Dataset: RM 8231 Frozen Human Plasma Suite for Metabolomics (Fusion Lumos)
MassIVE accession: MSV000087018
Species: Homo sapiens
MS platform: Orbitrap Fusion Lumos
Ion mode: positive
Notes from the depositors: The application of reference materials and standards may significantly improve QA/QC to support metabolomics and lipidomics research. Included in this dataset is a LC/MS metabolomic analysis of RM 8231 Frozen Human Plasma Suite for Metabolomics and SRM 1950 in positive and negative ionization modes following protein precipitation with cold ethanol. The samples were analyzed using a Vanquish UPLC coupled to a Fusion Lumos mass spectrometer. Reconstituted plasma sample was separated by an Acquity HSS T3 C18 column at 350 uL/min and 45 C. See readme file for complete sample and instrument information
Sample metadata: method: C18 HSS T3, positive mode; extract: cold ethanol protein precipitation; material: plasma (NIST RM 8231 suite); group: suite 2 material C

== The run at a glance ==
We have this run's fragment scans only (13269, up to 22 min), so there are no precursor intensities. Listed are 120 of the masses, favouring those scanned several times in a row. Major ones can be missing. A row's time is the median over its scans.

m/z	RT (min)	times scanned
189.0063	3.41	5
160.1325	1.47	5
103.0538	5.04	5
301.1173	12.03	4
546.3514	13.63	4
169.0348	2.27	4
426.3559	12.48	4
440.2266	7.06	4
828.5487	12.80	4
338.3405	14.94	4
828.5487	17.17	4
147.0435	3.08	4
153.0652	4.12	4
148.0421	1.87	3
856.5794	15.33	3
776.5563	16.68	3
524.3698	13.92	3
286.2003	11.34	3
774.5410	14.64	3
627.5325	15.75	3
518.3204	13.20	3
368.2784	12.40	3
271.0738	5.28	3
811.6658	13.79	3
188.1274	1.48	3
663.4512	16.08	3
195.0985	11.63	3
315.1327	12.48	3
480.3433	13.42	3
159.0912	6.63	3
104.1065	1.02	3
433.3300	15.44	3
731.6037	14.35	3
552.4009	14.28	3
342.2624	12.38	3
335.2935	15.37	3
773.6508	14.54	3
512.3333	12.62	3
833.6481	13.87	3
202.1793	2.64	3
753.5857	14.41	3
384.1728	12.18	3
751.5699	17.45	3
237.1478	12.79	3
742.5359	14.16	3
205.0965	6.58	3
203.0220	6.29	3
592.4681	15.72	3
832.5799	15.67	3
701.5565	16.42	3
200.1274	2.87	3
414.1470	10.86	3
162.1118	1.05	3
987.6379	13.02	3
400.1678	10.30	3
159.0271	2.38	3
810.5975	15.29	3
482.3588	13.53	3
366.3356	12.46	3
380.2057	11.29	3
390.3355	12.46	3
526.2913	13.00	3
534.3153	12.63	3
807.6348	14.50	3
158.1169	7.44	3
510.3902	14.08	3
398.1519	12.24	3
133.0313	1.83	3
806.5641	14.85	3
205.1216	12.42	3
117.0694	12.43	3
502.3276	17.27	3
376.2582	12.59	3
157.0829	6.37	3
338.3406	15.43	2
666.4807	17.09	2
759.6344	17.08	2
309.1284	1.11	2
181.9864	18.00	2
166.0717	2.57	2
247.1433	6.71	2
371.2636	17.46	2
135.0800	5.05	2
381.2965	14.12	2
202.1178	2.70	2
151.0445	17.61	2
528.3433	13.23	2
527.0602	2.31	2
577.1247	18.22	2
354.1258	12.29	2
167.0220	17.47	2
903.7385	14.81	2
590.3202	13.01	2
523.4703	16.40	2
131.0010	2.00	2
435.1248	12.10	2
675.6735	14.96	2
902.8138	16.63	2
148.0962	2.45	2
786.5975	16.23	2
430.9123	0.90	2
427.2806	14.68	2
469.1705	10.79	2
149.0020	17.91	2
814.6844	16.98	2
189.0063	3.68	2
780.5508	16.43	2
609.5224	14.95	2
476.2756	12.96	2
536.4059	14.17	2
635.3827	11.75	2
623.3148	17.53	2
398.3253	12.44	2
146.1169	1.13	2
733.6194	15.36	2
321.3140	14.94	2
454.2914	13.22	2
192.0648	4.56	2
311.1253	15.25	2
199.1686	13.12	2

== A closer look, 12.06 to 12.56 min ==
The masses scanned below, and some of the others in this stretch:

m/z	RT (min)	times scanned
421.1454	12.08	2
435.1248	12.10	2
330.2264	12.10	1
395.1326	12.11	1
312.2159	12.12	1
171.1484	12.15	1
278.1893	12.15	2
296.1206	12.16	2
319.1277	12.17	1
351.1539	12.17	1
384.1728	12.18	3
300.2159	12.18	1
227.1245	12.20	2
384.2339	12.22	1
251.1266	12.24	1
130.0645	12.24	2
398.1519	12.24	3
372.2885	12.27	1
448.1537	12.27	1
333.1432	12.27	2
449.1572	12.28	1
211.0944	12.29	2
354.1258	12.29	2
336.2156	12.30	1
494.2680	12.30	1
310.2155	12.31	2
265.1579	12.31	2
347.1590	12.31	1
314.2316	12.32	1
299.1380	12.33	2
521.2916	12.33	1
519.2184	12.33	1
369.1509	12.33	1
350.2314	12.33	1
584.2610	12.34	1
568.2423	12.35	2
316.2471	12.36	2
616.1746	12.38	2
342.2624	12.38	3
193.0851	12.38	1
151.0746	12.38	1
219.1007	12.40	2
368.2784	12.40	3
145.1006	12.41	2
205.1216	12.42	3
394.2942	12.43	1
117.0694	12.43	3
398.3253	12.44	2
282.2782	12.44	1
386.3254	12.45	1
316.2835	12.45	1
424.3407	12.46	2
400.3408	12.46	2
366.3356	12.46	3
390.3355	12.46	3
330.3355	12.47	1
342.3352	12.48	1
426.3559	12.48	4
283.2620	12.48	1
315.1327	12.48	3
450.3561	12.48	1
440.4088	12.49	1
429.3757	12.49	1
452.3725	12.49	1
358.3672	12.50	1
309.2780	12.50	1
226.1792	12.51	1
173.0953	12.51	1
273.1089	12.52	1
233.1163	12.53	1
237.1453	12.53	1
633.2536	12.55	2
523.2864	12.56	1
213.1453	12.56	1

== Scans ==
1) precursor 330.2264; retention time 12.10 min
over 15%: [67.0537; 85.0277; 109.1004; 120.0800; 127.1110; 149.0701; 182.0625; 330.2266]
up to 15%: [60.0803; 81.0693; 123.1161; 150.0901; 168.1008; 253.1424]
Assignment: Lipid: CAR 10:1;O (C17H31NO5, [M+H]+).
Peaks: 330.2266 C17H32NO5+ precursor | 253.1424 C14H21O4+ | 168.1008 C9H14NO2+ loss of C8H18O3 | 150.0901 C9H12NO+ | 127.1110 C8H15O+ | 123.1161 C9H15+ | 120.0800 C8H10N+ | 109.1004 C8H13+ | 85.0277 C4H5O2+ | 81.0693 C6H9+ | 67.0537 C5H7+ | 60.0803 C3H10N+

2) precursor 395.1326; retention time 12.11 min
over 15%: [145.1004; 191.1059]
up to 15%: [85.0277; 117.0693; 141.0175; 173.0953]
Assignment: Composition C19H23O9+; not identified further. Confidence 0.92.
Peaks: 191.1059 C12H15O2+ | 173.0953 C12H13O+ | 145.1004 C11H13+ | 141.0175 C6H5O4+ | 117.0693 C9H9+ | 85.0277 C4H5O2+

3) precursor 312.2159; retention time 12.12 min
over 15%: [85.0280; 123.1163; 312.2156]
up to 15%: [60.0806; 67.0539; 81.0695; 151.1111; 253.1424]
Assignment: [M+H]+ of CAR 10:2, C17H29NO4 (rule-based lipid annotation). The chain is known only by its carbons and double bonds.
Peaks: 312.2156 C17H30NO4+ precursor | 253.1424 C14H21O4+ loss of C3H9N | 151.1111 C10H15O+ loss of C7H15NO3 | 123.1163 C9H15+ loss of C8H15NO4 | 85.0280 C4H5O2+ | 81.0695 C6H9+ | 67.0539 C5H7+ | 60.0806 C3H10N+

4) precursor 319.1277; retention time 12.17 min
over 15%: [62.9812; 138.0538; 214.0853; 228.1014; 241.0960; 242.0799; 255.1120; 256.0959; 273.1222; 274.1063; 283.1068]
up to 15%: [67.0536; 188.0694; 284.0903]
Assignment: Composition C16H19N2O5+; not identified further. Confidence 0.99.
Peaks: 284.0903 C16H14NO4+ loss of H2O + NH3 | 274.1063 C15H16NO4+ loss of CH3NO | 273.1222 C15H17N2O3+ loss of CH2O2 | 256.0959 C15H14NO3+ loss of CH5NO2 | 255.1120 C15H15N2O2+ loss of CH2O2 + H2O | 242.0799 C14H12NO3+ loss of C2H7NO2 | 241.0960 C14H13N2O2+ loss of C2H6O3 | 214.0853 C13H12NO2+ loss of C3H7NO3 | 188.0694 C11H10NO2+ loss of C5H9NO3 | 138.0538 C7H8NO2+ loss of C9H11NO3 | 67.0536 C5H7+

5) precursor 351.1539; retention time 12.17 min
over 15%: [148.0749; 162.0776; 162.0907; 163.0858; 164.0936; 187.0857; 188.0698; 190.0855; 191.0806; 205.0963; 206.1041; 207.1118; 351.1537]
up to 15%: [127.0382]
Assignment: Best ion formula, uncertain: C17H23N2O6+. Another ion of the same compound would help confirm this. Confidence 0.88.
Peaks: 351.1537 C17H23N2O6+ precursor | 207.1118 C11H15N2O2+ loss of C6H8O4 | 206.1041 C11H14N2O2+• | 205.0963 C11H13N2O2+ loss of C6H10O4 | 191.0806 C10H11N2O2+ loss of C7H12O4 | 190.0855 C11H12NO2+ loss of C6H11NO4 | 188.0698 C11H10NO2+ loss of C6H13NO4 | 187.0857 C11H11N2O+ loss of C6H12O5 | 164.0936 C9H12N2O+• | 163.0858 C9H11N2O+ loss of C8H12O5 | 162.0907 C10H12NO+ loss of C7H11NO5 | 162.0776 C9H10N2O+• | 148.0749 C9H10NO+ | 127.0382 C6H7O3+

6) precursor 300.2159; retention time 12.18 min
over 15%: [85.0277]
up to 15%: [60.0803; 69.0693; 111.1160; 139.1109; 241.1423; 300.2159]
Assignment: [M+H]+ of CAR 9:1, C16H29NO4 (rule-based lipid annotation).
Peaks: 300.2159 C16H30NO4+ precursor | 241.1423 C13H21O4+ loss of C3H9N | 139.1109 C9H15O+ loss of C7H15NO3 | 111.1160 C8H15+ loss of C8H15NO4 | 85.0277 C4H5O2+ | 69.0693 C5H9+ | 60.0803 C3H10N+

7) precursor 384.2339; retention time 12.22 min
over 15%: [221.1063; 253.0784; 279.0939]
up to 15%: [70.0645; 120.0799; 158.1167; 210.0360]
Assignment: By mass alone: 158.1167 C8H16NO2+, 120.0799 C8H10N+, 70.0645 C4H8N+.

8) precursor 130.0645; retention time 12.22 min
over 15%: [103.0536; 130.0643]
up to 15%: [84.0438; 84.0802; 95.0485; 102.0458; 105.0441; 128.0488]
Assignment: Level 2: Quinoline | C9H7N | [M+H]+ | c12ccccc1cccn2 The spectrum does not separate it from Isoquinoline (c1ccc2cnccc2c1).
Peaks: 130.0643 C9H8N+ precursor | 103.0536 C8H7+ loss of HCN

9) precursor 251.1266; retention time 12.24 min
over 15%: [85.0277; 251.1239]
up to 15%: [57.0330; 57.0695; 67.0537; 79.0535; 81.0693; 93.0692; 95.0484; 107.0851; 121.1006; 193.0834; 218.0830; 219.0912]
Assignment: Composition C14H19O4+; not identified further. Confidence 0.99.
Chance of each structure for C14H18O4 [M+H]+: 0.06 C=C(CO)C(=O)OC1CC2CC1C1C2CC2OC21 | 0.04 C=C(CO)C(=O)OC1CC2CC1C1CC3OC3C21 | 0.90 not listed
Peaks: 251.1239 C14H19O4+ precursor | 121.1006 C9H13+ loss of C5H6O4 | 107.0851 C8H11+ loss of C6H8O4 | 95.0484 C6H7O+ loss of C8H12O3 | 93.0692 C7H9+ loss of C7H10O4 | 85.0277 C4H5O2+ loss of C10H14O2 | 81.0693 C6H9+ loss of C8H10O4 | 79.0535 C6H7+ loss of C8H12O4 | 67.0537 C5H7+ loss of C9H12O4 | 57.0695 C4H9+ loss of C10H10O4 | 57.0330 C3H5O+ loss of C11H14O3

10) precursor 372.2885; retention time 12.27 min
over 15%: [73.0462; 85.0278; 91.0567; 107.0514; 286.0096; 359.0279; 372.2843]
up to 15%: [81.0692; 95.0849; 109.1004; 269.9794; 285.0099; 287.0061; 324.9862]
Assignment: By mass alone: 109.1004 C8H13+, 95.0849 C7H11+, 85.0278 C4H5O2+, 81.0692 C6H9+.

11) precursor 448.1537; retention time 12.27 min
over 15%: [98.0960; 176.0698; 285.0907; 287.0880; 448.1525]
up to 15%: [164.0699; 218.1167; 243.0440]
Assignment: [M+H]+, C23H27Cl2N3O2, OC1=Nc2cc(OCCCCN3CCN(c4cccc(Cl)c4Cl)CC3)ccc2CC1, Aripiprazole [level 2] Regioisomers cannot be ruled out by MS2.
Peaks: 448.1525 C23H28Cl2N3O2+ precursor | 285.0907 C14H19Cl2N2+ (piece *CCCCN1CCN(c2cccc(Cl)c2Cl)CC1) | 243.0440 C11H13Cl2N2+ (piece *CN1CCN(c2cccc(Cl)c2Cl)CC1) | 218.1167 C13H16NO2+ (piece *CCCCOc1ccc2c(c1)N=C(O)CC2) | 176.0698 C10H10NO2+ (piece *COc1ccc2c(c1)N=C(O)CC2) | 164.0699 C9H10NO2+ (piece *Oc1ccc2c(c1)N=C(O)CC2) | 98.0960 C6H12N+

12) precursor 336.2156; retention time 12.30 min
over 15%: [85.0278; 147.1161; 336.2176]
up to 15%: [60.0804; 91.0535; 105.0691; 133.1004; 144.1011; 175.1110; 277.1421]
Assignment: Composition C19H30NO4+; not identified further. Confidence 1.00.
Peaks: 336.2176 C19H30NO4+ precursor | 277.1421 C16H21O4+ loss of C3H9N | 175.1110 C12H15O+ loss of C7H15NO3 | 147.1161 C11H15+ loss of C8H15NO4 | 144.1011 C7H14NO2+ loss of C12H16O2 | 133.1004 C10H13+ | 105.0691 C8H9+ | 91.0535 C7H7+ | 85.0278 C4H5O2+ | 60.0804 C3H10N+

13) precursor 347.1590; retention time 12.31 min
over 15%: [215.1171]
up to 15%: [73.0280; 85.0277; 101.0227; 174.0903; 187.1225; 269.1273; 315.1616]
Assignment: Best ion formula, uncertain: C18H23N2O5+. Confidence 0.60.
Peaks: 269.1273 C16H17N2O2+ loss of C2H6O3 | 215.1171 C13H15N2O+ loss of C5H8O4 | 187.1225 C12H15N2+ loss of C6H8O5 | 174.0903 C11H12NO+ loss of C7H11NO4 | 101.0227 C4H5O3+ | 85.0277 C4H5O2+ | 73.0280 C3H5O2+

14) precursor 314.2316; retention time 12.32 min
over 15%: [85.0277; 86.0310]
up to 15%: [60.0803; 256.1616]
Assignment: CAR 10:1, C17H31NO4, [M+H]+; acylcarnitine by its class-specific fragments. Double-bond position and branching are not determined.
Peaks: 85.0277 C4H5O2+ | 60.0803 C3H10N+

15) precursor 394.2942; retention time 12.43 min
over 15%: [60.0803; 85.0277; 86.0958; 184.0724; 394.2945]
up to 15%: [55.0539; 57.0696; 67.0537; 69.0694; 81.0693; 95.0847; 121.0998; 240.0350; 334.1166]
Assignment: By mass alone: 121.0998 C9H13+, 95.0847 C7H11+, 86.0958 C5H12N+, 85.0277 C4H5O2+, 81.0693 C6H9+, 69.0694 C5H9+, 67.0537 C5H7+, 60.0803 C3H10N+, 57.0696 C4H9+, 55.0539 C4H7+.

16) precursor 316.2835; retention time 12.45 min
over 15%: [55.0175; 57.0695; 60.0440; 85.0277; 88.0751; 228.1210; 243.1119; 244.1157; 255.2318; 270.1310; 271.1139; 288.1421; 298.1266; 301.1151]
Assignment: Composition C18H38NO3+; not identified further.

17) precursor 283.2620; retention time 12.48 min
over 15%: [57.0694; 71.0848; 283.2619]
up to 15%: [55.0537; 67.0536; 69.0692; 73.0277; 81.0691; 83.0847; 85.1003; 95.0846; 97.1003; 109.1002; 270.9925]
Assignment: Composition C18H35O2+; not identified further. Confidence 1.00.
Peaks: 283.2619 C18H35O2+ precursor | 109.1002 C8H13+ loss of C10H22O2 | 97.1003 C7H13+ loss of C11H22O2 | 95.0846 C7H11+ loss of C11H24O2 | 85.1003 C6H13+ loss of C12H22O2 | 83.0847 C6H11+ | 81.0691 C6H9+ | 73.0277 C3H5O2+ | 71.0848 C5H11+ | 69.0692 C5H9+ | 67.0536 C5H7+ | 57.0694 C4H9+ | 55.0537 C4H7+

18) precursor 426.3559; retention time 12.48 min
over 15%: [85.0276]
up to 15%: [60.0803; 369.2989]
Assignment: Composition C25H48NO4+; not identified further. Confidence 1.00.
Peaks: 85.0276 C4H5O2+ | 60.0803 C3H10N+

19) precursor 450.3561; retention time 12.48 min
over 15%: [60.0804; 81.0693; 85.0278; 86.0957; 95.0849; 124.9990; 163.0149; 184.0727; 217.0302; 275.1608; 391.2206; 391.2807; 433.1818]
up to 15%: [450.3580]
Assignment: Level 3: CAR 20:3 | C27H47NO4 | [M+H]+.
Peaks: 450.3580 C27H48NO4+ precursor | 391.2807 C24H39O4+ loss of C3H9N | 95.0849 C7H11+ | 86.0957 C5H12N+ | 85.0278 C4H5O2+ | 81.0693 C6H9+ | 60.0804 C3H10N+

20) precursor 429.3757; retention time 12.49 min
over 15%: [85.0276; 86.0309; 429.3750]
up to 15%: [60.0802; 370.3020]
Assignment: By mass alone: 85.0276 C4H5O2+, 60.0802 C3H10N+.

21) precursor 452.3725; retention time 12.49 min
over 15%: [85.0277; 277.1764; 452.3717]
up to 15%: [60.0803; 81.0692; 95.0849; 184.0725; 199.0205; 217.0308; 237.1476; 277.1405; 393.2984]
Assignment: acylcarnitine; CAR 20:2; C27H49NO4; [M+H]+. The chain is known only by its carbons and double bonds.
Peaks: 452.3717 C27H50NO4+ precursor | 393.2984 C24H41O4+ loss of C3H9N | 237.1476 C14H21O3+ | 95.0849 C7H11+ | 85.0277 C4H5O2+ | 81.0692 C6H9+ | 60.0803 C3H10N+

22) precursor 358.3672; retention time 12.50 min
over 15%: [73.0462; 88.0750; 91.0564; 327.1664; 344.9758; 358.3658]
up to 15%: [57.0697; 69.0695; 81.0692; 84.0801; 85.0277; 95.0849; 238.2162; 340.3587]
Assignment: By mass alone: 95.0849 C7H11+, 88.0750 C4H10NO+, 85.0277 C4H5O2+, 84.0801 C5H10N+, 81.0692 C6H9+, 69.0695 C5H9+, 57.0697 C4H9+.

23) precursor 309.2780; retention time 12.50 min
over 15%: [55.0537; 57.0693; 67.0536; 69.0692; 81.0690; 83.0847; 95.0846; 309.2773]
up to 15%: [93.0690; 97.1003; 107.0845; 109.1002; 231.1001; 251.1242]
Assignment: Composition C20H37O2+; not identified further. Confidence 1.00.
Peaks: 309.2773 C20H37O2+ precursor | 109.1002 C8H13+ | 107.0845 C8H11+ | 97.1003 C7H13+ | 95.0846 C7H11+ | 93.0690 C7H9+ | 83.0847 C6H11+ | 81.0690 C6H9+ | 69.0692 C5H9+ | 67.0536 C5H7+ | 57.0693 C4H9+ | 55.0537 C4H7+

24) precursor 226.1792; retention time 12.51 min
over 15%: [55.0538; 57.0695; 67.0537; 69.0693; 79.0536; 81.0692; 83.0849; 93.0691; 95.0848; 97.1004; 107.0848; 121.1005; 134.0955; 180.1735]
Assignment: Composition C13H24NO2+; not identified further. Confidence 1.00.
Peaks: 180.1735 C12H22N+ loss of CH2O2 | 121.1005 C9H13+ loss of C4H11NO2 | 107.0848 C8H11+ loss of C5H13NO2 | 97.1004 C7H13+ loss of C6H11NO2 | 95.0848 C7H11+ loss of C6H13NO2 | 93.0691 C7H9+ loss of C6H15NO2 | 83.0849 C6H11+ loss of C7H13NO2 | 81.0692 C6H9+ loss of C7H15NO2 | 79.0536 C6H7+ loss of C7H17NO2 | 69.0693 C5H9+ loss of C8H15NO2 | 67.0537 C5H7+ loss of C8H17NO2 | 57.0695 C4H9+ loss of C9H15NO2 | 55.0538 C4H7+ loss of C9H17NO2

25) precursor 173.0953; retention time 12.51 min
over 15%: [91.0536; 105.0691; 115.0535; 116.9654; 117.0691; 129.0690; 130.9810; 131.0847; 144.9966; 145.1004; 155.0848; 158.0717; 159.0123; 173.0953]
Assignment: Composition C12H13O+; not identified further. Confidence 1.00.
Peaks: 173.0953 C12H13O+ precursor | 158.0717 C11H10O+• | 155.0848 C12H11+ loss of H2O | 145.1004 C11H13+ loss of CO | 131.0847 C10H11+ loss of C2H2O | 129.0690 C10H9+ loss of C2H4O | 117.0691 C9H9+ loss of C3H4O | 115.0535 C9H7+ loss of C3H6O | 105.0691 C8H9+ loss of C4H4O | 91.0536 C7H7+ loss of C5H6O

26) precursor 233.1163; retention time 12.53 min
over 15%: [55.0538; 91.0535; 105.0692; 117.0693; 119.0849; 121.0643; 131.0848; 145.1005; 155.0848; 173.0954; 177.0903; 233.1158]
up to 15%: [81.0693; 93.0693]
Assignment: Composition C14H17O3+; not identified further. Confidence 1.00.
Peaks: 233.1158 C14H17O3+ precursor | 177.0903 C11H13O2+ loss of C3H4O | 173.0954 C12H13O+ loss of C2H4O2 | 155.0848 C12H11+ loss of C2H6O3 | 145.1005 C11H13+ loss of C3H4O3 | 131.0848 C10H11+ loss of C4H6O3 | 121.0643 C8H9O+ loss of C6H8O2 | 119.0849 C9H11+ loss of C5H6O3 | 117.0693 C9H9+ loss of C5H8O3 | 105.0692 C8H9+ loss of C6H8O3 | 93.0693 C7H9+ loss of C7H8O3 | 91.0535 C7H7+ loss of C7H10O3 | 81.0693 C6H9+ loss of C8H8O3 | 55.0538 C4H7+ loss of C10H10O3

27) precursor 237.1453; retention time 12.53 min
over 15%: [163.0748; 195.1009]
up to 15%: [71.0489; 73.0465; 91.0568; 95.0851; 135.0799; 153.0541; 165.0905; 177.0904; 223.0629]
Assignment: Composition C14H21O3+; not identified further. Confidence 0.91.
Peaks: 195.1009 C11H15O3+ loss of C3H6 | 177.0904 C11H13O2+ loss of C3H8O | 165.0905 C10H13O2+ loss of C4H8O | 163.0748 C10H11O2+ loss of C4H10O | 153.0541 C8H9O3+ loss of C6H12 | 135.0799 C9H11O+ loss of C5H10O2 | 95.0851 C7H11+ loss of C7H10O3 | 71.0489 C4H7O+ loss of C10H14O2

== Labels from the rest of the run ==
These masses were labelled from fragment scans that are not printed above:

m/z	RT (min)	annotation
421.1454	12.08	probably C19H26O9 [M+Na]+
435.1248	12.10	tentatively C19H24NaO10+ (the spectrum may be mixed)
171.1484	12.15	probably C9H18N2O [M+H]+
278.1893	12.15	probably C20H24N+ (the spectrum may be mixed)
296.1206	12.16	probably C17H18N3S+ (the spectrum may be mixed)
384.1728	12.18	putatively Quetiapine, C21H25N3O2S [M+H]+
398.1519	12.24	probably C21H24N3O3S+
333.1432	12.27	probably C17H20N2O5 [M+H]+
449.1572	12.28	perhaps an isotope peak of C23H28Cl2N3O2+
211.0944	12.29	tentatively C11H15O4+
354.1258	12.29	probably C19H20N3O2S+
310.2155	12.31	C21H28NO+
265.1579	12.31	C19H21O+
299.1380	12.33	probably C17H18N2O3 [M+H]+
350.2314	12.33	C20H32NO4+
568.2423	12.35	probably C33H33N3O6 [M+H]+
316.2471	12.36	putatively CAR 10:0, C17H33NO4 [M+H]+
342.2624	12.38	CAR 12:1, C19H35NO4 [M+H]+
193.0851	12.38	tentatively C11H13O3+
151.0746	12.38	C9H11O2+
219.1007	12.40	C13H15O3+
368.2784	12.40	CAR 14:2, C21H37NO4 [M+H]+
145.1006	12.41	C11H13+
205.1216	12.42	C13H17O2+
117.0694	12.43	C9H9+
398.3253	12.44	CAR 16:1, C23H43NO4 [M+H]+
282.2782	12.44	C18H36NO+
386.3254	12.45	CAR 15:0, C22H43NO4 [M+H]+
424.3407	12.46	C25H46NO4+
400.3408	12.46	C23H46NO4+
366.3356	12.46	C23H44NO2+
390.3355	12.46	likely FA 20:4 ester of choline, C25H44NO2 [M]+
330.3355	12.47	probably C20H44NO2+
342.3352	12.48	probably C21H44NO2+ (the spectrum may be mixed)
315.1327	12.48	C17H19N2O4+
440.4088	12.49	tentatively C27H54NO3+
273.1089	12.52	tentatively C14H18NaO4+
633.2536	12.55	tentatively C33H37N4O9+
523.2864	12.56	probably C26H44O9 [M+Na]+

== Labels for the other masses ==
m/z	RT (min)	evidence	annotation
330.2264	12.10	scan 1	CAR 10:1;O, C17H31NO5 [M+H]+
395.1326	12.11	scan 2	C19H23O9+
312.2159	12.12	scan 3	CAR 10:2, C17H29NO4 [M+H]+
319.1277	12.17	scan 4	C16H19N2O5+
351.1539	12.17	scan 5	tentatively C17H23N2O6+
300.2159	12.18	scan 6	CAR 9:1, C16H29NO4 [M+H]+
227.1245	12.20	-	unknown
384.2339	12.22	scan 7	unknown
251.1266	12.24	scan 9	C14H19O4+
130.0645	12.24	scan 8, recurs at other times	putatively Quinoline or an isomer, C9H7N [M+H]+ (perhaps background, or a peak's tail)
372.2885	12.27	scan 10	unknown
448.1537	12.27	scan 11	putatively Aripiprazole, C23H27Cl2N3O2 [M+H]+
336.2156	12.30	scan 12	C19H30NO4+
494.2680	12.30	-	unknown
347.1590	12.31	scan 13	tentatively C18H23N2O5+
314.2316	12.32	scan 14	CAR 10:1, C17H31NO4 [M+H]+
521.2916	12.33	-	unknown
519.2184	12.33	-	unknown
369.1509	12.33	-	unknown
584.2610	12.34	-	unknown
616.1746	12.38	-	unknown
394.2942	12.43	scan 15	unknown
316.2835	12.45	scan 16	probably C18H38NO3+
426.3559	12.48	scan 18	C25H48NO4+
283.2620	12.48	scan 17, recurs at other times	C18H35O2+ (perhaps background, or a peak's tail)
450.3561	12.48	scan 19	CAR 20:3, C27H47NO4 [M+H]+
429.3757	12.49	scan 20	unknown
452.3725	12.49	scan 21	CAR 20:2, C27H49NO4 [M+H]+
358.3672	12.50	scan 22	unknown
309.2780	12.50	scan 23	C20H37O2+
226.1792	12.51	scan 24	C13H24NO2+
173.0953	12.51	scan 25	C12H13O+
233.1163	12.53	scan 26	C14H17O3+
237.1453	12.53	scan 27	C14H21O3+
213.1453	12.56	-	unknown